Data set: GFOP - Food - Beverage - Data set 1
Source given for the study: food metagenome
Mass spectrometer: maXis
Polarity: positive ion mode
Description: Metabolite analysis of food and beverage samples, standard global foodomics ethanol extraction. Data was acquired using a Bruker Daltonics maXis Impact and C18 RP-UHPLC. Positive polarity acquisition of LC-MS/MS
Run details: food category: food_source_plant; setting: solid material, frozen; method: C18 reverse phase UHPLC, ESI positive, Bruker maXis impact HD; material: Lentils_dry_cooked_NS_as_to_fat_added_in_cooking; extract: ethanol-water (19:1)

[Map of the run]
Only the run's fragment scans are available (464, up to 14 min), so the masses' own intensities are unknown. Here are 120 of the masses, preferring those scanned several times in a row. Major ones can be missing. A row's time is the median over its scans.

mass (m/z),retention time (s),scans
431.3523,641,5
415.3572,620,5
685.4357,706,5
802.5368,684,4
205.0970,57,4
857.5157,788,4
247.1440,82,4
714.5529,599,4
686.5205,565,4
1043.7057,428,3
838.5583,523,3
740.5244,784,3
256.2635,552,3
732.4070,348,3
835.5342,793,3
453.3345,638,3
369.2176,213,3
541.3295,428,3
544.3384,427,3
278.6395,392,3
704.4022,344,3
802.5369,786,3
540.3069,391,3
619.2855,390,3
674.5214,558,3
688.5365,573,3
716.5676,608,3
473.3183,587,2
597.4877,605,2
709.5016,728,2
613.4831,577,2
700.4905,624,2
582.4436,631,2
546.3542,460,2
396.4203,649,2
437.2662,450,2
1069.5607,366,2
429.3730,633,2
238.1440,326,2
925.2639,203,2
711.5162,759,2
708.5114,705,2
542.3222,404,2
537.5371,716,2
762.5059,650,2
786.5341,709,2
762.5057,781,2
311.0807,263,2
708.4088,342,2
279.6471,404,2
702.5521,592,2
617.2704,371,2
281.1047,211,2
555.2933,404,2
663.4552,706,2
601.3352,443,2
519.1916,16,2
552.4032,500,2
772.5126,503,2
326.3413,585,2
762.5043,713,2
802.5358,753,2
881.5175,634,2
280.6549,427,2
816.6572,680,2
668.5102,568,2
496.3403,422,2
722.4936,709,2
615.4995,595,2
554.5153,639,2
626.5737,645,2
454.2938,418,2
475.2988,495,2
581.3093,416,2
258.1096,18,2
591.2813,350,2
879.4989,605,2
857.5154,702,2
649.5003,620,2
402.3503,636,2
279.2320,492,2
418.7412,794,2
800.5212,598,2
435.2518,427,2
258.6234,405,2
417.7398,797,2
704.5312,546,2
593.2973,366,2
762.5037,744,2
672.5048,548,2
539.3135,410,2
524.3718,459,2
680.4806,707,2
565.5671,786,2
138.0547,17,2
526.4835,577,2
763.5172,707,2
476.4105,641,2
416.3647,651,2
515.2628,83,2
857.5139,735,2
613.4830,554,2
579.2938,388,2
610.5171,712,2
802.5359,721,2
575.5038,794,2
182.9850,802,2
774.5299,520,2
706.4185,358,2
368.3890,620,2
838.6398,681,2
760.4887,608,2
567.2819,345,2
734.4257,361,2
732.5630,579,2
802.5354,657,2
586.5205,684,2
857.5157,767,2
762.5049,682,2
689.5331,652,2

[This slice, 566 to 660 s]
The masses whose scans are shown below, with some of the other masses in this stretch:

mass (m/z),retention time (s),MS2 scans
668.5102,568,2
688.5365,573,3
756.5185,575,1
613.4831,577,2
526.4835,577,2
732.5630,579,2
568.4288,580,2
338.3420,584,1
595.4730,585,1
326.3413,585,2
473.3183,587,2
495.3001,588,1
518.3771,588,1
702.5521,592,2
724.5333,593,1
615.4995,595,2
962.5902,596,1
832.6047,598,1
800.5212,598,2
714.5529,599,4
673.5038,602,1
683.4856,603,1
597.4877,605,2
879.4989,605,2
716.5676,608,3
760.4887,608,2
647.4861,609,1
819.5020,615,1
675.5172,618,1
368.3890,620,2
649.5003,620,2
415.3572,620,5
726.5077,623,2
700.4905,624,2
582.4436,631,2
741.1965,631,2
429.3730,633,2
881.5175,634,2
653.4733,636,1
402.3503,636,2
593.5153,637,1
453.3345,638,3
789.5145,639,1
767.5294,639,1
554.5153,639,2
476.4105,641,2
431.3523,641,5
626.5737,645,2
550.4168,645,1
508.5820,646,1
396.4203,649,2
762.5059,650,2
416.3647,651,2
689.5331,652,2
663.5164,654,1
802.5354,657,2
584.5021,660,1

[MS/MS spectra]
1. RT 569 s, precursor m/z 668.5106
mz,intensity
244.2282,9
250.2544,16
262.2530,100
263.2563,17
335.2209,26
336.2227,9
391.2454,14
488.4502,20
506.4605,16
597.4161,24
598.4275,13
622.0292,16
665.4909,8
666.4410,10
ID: [M+H]+ of HexCer 32:3;O2, C38H69NO8. (p = 1.00)

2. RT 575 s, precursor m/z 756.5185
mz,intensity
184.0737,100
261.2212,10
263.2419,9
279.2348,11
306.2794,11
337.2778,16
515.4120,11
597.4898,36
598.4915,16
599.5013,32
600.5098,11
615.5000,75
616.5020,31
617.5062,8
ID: Fragments: 615.5000 C39H67O5+, 600.5098 C35H71NO4P+, 515.4120 C33H55O4+, 306.2794 C20H36NO+, 261.2212 C18H29O+, 184.0737 C5H15NO4P+. Ion formula C41H75NO9P+; adduct and structure open. (p = 1.00) Class: Glycerophospholipids.

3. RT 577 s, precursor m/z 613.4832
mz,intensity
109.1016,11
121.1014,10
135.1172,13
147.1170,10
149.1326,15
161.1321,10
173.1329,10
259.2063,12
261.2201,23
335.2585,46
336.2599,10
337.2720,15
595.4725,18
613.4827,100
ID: Likely formula C39H64O5 ([M+H]+, ion C39H65O5+). (p = 0.97) Class: Glycerolipids.

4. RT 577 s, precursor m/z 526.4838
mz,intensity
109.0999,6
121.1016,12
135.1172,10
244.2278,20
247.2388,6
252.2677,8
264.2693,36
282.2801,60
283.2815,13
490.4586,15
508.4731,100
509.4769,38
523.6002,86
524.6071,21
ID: Ion formula C32H64NO4+; adduct and structure open. (p = 1.00) Class: Sphingolipids.

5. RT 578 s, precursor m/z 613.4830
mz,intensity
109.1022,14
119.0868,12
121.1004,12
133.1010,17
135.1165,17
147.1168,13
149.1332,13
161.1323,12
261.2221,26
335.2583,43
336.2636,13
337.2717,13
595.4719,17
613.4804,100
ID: Likely formula C39H64O5 ([M+H]+, ion C39H65O5+). (p = 0.95) Class: Glycerolipids.

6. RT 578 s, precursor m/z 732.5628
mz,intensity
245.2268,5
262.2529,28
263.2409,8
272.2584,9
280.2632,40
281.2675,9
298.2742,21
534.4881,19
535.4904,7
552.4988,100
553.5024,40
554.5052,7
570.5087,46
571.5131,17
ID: Fragments: 570.5087 C34H68NO5+, 552.4988 C34H66NO4+, 280.2632 C18H34NO+, 262.2529 C18H32N+. Likely formula C40H77NO10 ([M+H]+, ion C40H78NO10+). (p = 0.99) Class: Sphingolipids.

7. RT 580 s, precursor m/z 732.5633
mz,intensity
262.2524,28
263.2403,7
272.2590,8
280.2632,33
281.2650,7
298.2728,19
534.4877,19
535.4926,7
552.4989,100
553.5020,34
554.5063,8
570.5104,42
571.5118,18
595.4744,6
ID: Likely formula C40H77NO10 ([M+H]+, ion C40H78NO10+). (p = 0.99) Class: Sphingolipids.

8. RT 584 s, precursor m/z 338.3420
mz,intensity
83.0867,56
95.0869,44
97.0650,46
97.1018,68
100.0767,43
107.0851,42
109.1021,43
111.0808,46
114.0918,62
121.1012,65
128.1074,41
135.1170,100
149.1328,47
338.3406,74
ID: Peaks explained: 135.1170 C10H15+, 121.1012 C9H13+, 97.1018 C7H13+. FA 22:1 amide, C22H43NO, [M+H]+ (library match). Class: fatty acid amide.

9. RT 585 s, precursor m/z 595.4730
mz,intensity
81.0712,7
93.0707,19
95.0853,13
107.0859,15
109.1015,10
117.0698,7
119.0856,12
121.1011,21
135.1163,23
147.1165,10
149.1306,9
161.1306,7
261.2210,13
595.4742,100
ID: Ion formula C39H63O4+; adduct and structure open. (p = 0.98)

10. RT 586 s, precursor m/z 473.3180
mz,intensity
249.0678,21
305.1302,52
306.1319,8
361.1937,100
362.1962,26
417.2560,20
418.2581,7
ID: Likely formula C29H45O3P ([M+H]+, ion C29H46O3P+). (p = 0.94). Class: Benzene and substituted derivatives.
Structure candidates for C29H45O3P [M+H]+, most likely first:
- CC(C)(C)c1ccc(OP(C)(=O)Oc2ccc(C(C)(C)C)cc2C(C)(C)C)c(C(C)(C)C)c1, p=25%
- bis(2,4-ditert-butylphenyl) methyl phosphite, COP(Oc1ccc(C(C)(C)C)cc1C(C)(C)C)Oc1ccc(C(C)(C)C)cc1C(C)(C)C, p=14%
- Cc1cc(C(C)(C)C)c(OP(O)Oc2ccc(C(C)(C)C)cc2C(C)(C)C)c(C(C)(C)C)c1, p=11%
- something else, p=50%

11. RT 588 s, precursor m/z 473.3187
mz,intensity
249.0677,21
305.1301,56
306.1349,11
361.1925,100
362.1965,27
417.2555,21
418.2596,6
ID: Likely formula C29H45O3P ([M+H]+, ion C29H46O3P+). (p = 0.94). Class: Benzene and substituted derivatives.
Structure candidates for C29H45O3P [M+H]+, most likely first:
- CC(C)(C)c1ccc(OP(C)(=O)Oc2ccc(C(C)(C)C)cc2C(C)(C)C)c(C(C)(C)C)c1, p=25%
- bis(2,4-ditert-butylphenyl) methyl phosphite, COP(Oc1ccc(C(C)(C)C)cc1C(C)(C)C)Oc1ccc(C(C)(C)C)cc1C(C)(C)C, p=14%
- Cc1cc(C(C)(C)C)c(OP(O)Oc2ccc(C(C)(C)C)cc2C(C)(C)C)c(C(C)(C)C)c1, p=11%
- something else, p=50%

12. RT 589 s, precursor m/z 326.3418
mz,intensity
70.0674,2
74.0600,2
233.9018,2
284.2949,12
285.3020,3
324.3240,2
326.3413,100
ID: Fragment formulas: 284.2949 C18H38NO+, 74.0600 C3H8NO+. Ion formula C21H44NO+; adduct and structure open. (p = 0.98)

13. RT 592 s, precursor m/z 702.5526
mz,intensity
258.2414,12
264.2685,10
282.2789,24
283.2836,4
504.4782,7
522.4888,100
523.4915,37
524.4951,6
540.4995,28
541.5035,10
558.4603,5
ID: Precursor loses C6H10O5 to 540.4995, C6H12O6 to 522.4888. A weak lead: HexCer 33:1;O3, C39H75NO9, [M+H]+. (p = 0.58)

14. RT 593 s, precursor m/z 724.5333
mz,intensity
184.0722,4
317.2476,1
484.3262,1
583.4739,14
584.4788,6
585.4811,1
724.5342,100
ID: Appears at about the same time as scan 13, and the two masses fit one molecule, C39H75NO9, as [M+H]+ there and [M+Na]+ here. A weak lead: HexCer 33:1;O3, C39H75NO9, [M+Na]+. This ion alone may not settle the call. (p = 0.53)

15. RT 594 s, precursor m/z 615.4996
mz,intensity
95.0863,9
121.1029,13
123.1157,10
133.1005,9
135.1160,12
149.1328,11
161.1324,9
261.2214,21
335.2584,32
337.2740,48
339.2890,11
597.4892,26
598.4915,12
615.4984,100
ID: Tentative composition C39H67O5+.

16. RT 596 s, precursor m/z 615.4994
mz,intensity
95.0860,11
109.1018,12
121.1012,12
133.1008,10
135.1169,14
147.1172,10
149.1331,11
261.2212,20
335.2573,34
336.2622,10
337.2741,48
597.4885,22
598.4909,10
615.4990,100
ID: Tentative composition C39H67O5+.

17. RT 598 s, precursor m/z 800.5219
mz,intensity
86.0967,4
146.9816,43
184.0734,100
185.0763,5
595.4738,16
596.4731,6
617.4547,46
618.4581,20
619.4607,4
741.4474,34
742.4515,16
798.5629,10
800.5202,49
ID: Fragment formulas: 741.4474 C41H67NaO8P+, 146.9816 C2H5NaO4P+, 86.0967 C5H12N+. Ion formula C44H76NNaO8P+; adduct and structure open. (p = 0.98) Class: Glycerophospholipids.

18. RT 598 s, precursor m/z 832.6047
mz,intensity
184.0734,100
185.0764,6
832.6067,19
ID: Likely the lipid PS 39:1 (C45H86NO10P, [M+H]+). (p = 0.73)

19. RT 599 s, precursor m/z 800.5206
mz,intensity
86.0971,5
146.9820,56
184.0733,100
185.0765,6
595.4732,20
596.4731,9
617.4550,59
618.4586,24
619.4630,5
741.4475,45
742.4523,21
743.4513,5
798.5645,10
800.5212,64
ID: Ion formula C44H76NNaO8P+; adduct and structure open. (p = 0.98) Class: Glycerophospholipids.

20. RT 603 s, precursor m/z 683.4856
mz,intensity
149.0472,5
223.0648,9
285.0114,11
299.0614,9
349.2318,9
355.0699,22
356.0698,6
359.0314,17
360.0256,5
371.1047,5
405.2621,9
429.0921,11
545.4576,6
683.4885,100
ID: Reads as siloxane background ion. (p = 0.95)

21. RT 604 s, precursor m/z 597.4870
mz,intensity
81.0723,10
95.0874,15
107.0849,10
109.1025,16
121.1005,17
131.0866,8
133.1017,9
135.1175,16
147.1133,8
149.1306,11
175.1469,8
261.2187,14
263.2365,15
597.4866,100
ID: Fragments with one fitting formula: 147.1133 C6H15N2O2+, 135.1175 C10H15+, 133.1017 C10H13+, 131.0866 C10H11+.

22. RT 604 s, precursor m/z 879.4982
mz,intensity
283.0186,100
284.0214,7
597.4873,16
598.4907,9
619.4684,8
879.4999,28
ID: [M+Na]+ of PI 36:5, C45H77O13P. (p = 0.96)

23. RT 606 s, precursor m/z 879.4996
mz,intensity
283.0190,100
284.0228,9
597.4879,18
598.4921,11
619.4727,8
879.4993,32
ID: [M+Na]+ of PI 36:5, C45H77O13P. (p = 0.96)

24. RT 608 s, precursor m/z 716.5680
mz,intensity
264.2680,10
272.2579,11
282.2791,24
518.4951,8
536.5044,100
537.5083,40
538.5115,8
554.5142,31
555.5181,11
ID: Fragments: 554.5142 C34H68NO4+, 536.5044 C34H66NO3+. Likely formula C40H77NO9 ([M+H]+, ion C40H78NO9+). (p = 0.99) Class: Sphingolipids.

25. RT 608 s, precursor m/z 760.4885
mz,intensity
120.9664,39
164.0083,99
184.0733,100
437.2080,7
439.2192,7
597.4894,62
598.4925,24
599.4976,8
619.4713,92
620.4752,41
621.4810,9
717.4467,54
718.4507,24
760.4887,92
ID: Assigned ions: 717.4467 C39H67NaO8P+, 164.0083 C2H8NNaO4P+. Ion formula C41H72NNaO8P+; adduct and structure open. (p = 0.98) Class: Glycerophospholipids.

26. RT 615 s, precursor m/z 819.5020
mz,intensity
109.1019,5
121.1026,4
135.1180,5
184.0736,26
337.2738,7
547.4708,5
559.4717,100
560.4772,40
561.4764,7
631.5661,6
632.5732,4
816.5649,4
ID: Likely the lipid PI 33:3 (C42H75O13P, [M+H]+). (p = 0.76)

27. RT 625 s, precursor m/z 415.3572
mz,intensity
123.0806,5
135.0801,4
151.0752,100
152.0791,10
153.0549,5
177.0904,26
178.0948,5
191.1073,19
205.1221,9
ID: Tentative composition C28H47O2+. (p = 0.87). Class: Prenol lipids.
Structure candidates for C28H46O2 [M+H]+, most likely first:
- CC(C)=CCCC(C)CCCC(C)CCCC1(C)CCc2cc(O)c(C)c(C)c2O1, p=28%
- CC(C)=CCCC(C)CCCC(C)CCCC1(C)CCc2c(C)c(O)cc(C)c2O1, p=13%
- something else, p=59%

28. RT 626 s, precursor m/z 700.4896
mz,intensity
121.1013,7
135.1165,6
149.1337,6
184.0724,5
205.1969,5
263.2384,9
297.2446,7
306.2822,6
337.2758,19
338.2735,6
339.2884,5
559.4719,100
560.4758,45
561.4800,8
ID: Fragments: 559.4719 C36H63O4+, 337.2758 C21H37O3+. Lipid: PE 33:3 (C38H70NO8P, [M+H]+).

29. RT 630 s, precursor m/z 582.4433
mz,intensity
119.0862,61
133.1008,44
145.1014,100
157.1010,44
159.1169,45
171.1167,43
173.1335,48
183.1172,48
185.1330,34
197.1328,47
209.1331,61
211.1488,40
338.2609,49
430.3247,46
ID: Fragments with one fitting formula: 173.1335 C13H17+, 159.1169 C12H15+, 145.1014 C11H13+, 133.1008 C10H13+, 119.0862 C9H11+. Tentative formulas, best first: C37H61NO2P+, score 0.10.

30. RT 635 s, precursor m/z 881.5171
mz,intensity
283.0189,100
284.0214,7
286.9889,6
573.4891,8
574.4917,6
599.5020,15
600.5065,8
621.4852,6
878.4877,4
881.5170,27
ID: Likely formula C45H79O13P ([M+Na]+, ion C45H79NaO13P+). (p = 0.97) Class: Glycerophospholipids.

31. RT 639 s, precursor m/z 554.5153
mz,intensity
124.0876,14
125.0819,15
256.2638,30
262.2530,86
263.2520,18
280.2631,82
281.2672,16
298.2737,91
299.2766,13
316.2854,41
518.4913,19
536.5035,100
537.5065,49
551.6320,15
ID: Peaks explained: 536.5035 C34H66NO3+, 316.2854 C18H38NO3+, 298.2737 C18H36NO2+, 280.2631 C18H34NO+, 262.2530 C18H32N+, 256.2638 C16H34NO+. A weak lead: Cer 34:1;O3, C34H67NO4, [M+H]+. (p = 0.61)

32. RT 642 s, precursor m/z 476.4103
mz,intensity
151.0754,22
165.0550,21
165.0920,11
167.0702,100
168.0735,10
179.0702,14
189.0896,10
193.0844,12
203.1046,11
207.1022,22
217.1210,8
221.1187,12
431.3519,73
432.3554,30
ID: Precursor loses C2H7N to 431.3519. Fragments with one fitting formula: 165.0920 C10H13O2+. Tentative formulas, best first: C30H54NO3+, score 0.69. Top candidate: [M+H]+ of C30H53NO3.

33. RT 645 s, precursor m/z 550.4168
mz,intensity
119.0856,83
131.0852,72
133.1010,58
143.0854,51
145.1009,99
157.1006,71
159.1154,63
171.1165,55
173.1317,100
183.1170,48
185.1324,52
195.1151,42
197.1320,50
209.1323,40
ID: Fragments with one fitting formula: 171.1165 C13H15+, 145.1009 C11H13+, 133.1010 C10H13+, 131.0852 C10H11+, 119.0856 C9H11+.

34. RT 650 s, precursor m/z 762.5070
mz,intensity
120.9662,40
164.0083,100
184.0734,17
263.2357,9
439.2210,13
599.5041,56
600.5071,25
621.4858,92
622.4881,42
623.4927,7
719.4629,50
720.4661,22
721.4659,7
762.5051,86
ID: Ion formula C41H74NNaO8P+; adduct and structure open. (p = 0.95) Class: Glycerophospholipids.

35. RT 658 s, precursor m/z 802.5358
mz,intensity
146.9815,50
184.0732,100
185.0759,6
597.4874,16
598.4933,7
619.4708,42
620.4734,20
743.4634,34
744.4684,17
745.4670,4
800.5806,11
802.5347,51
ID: Ion formula C44H78NNaO8P+; adduct and structure open. (p = 0.94) Class: Glycerophospholipids.

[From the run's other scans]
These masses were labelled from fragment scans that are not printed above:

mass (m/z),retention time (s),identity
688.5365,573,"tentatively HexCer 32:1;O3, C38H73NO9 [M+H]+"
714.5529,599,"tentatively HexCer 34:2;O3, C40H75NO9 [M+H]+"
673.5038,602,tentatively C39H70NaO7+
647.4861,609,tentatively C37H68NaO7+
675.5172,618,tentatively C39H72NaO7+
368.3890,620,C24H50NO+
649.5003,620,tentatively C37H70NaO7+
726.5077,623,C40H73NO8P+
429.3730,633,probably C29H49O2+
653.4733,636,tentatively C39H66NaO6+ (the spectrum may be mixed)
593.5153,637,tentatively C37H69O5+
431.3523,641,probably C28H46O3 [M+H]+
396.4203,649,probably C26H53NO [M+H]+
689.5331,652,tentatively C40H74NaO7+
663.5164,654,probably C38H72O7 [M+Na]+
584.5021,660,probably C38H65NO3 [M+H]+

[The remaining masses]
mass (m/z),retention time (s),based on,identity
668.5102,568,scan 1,"HexCer 32:3;O2, C38H69NO8 [M+H]+"
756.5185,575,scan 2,C41H75NO9P+
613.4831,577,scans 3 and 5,probably C39H64O5 [M+H]+
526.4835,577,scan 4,C32H64NO4+
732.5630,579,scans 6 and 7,probably C40H77NO10 [M+H]+
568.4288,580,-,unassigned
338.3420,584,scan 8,"putatively FA 22:1 amide, C22H43NO [M+H]+, usually a lab contaminant"
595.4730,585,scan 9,C39H63O4+
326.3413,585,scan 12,C21H44NO+
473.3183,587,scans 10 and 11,probably C29H45O3P [M+H]+
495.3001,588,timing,probably [M+Na]+ of the molecule that gives 473.3183 (C29H45O3P)
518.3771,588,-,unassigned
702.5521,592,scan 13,"tentatively HexCer 33:1;O3, C39H75NO9 [M+H]+"
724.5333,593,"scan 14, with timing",probably [M+Na]+ of the molecule that gives 702.5521 (tentatively HexCer 33:1;O3)
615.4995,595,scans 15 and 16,tentatively C39H67O5+
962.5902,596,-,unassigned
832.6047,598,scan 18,"likely PS 39:1, C45H86NO10P [M+H]+"
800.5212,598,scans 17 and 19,C44H76NNaO8P+
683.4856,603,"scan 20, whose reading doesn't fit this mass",unassigned
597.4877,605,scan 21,unassigned
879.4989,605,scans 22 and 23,"PI 36:5, C45H77O13P [M+Na]+"
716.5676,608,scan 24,probably C40H77NO9 [M+H]+
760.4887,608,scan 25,C41H72NNaO8P+
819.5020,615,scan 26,"likely PI 33:3, C42H75O13P [M+H]+"
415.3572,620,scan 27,tentatively C28H47O2+
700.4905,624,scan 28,"PE 33:3, C38H70NO8P [M+H]+"
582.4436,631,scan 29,unassigned
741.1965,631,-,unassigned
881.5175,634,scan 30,probably C45H79O13P [M+Na]+
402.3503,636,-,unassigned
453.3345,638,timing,probably [M+Na]+ of the molecule that gives 431.3523 (C28H46O3)
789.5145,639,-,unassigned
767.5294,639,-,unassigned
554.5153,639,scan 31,"tentatively Cer 34:1;O3, C34H67NO4 [M+H]+"
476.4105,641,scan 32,unassigned
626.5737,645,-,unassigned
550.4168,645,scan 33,unassigned
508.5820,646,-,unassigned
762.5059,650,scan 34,C41H74NNaO8P+
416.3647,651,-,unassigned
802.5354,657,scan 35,C44H78NNaO8P+

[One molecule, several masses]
- At 587 s, 2 masses probably come from one molecule, C29H45O3P: 473.3183 [M+H]+ and 495.3001 [M+Na]+.
- At 592 s, 2 masses probably come from one molecule, tentatively HexCer 33:1;O3 (C39H75NO9): 702.5521 [M+H]+ and 724.5333 [M+Na]+.
- At 641 s, 2 masses probably come from one molecule, C28H46O3: 431.3523 [M+H]+ and 453.3345 [M+Na]+.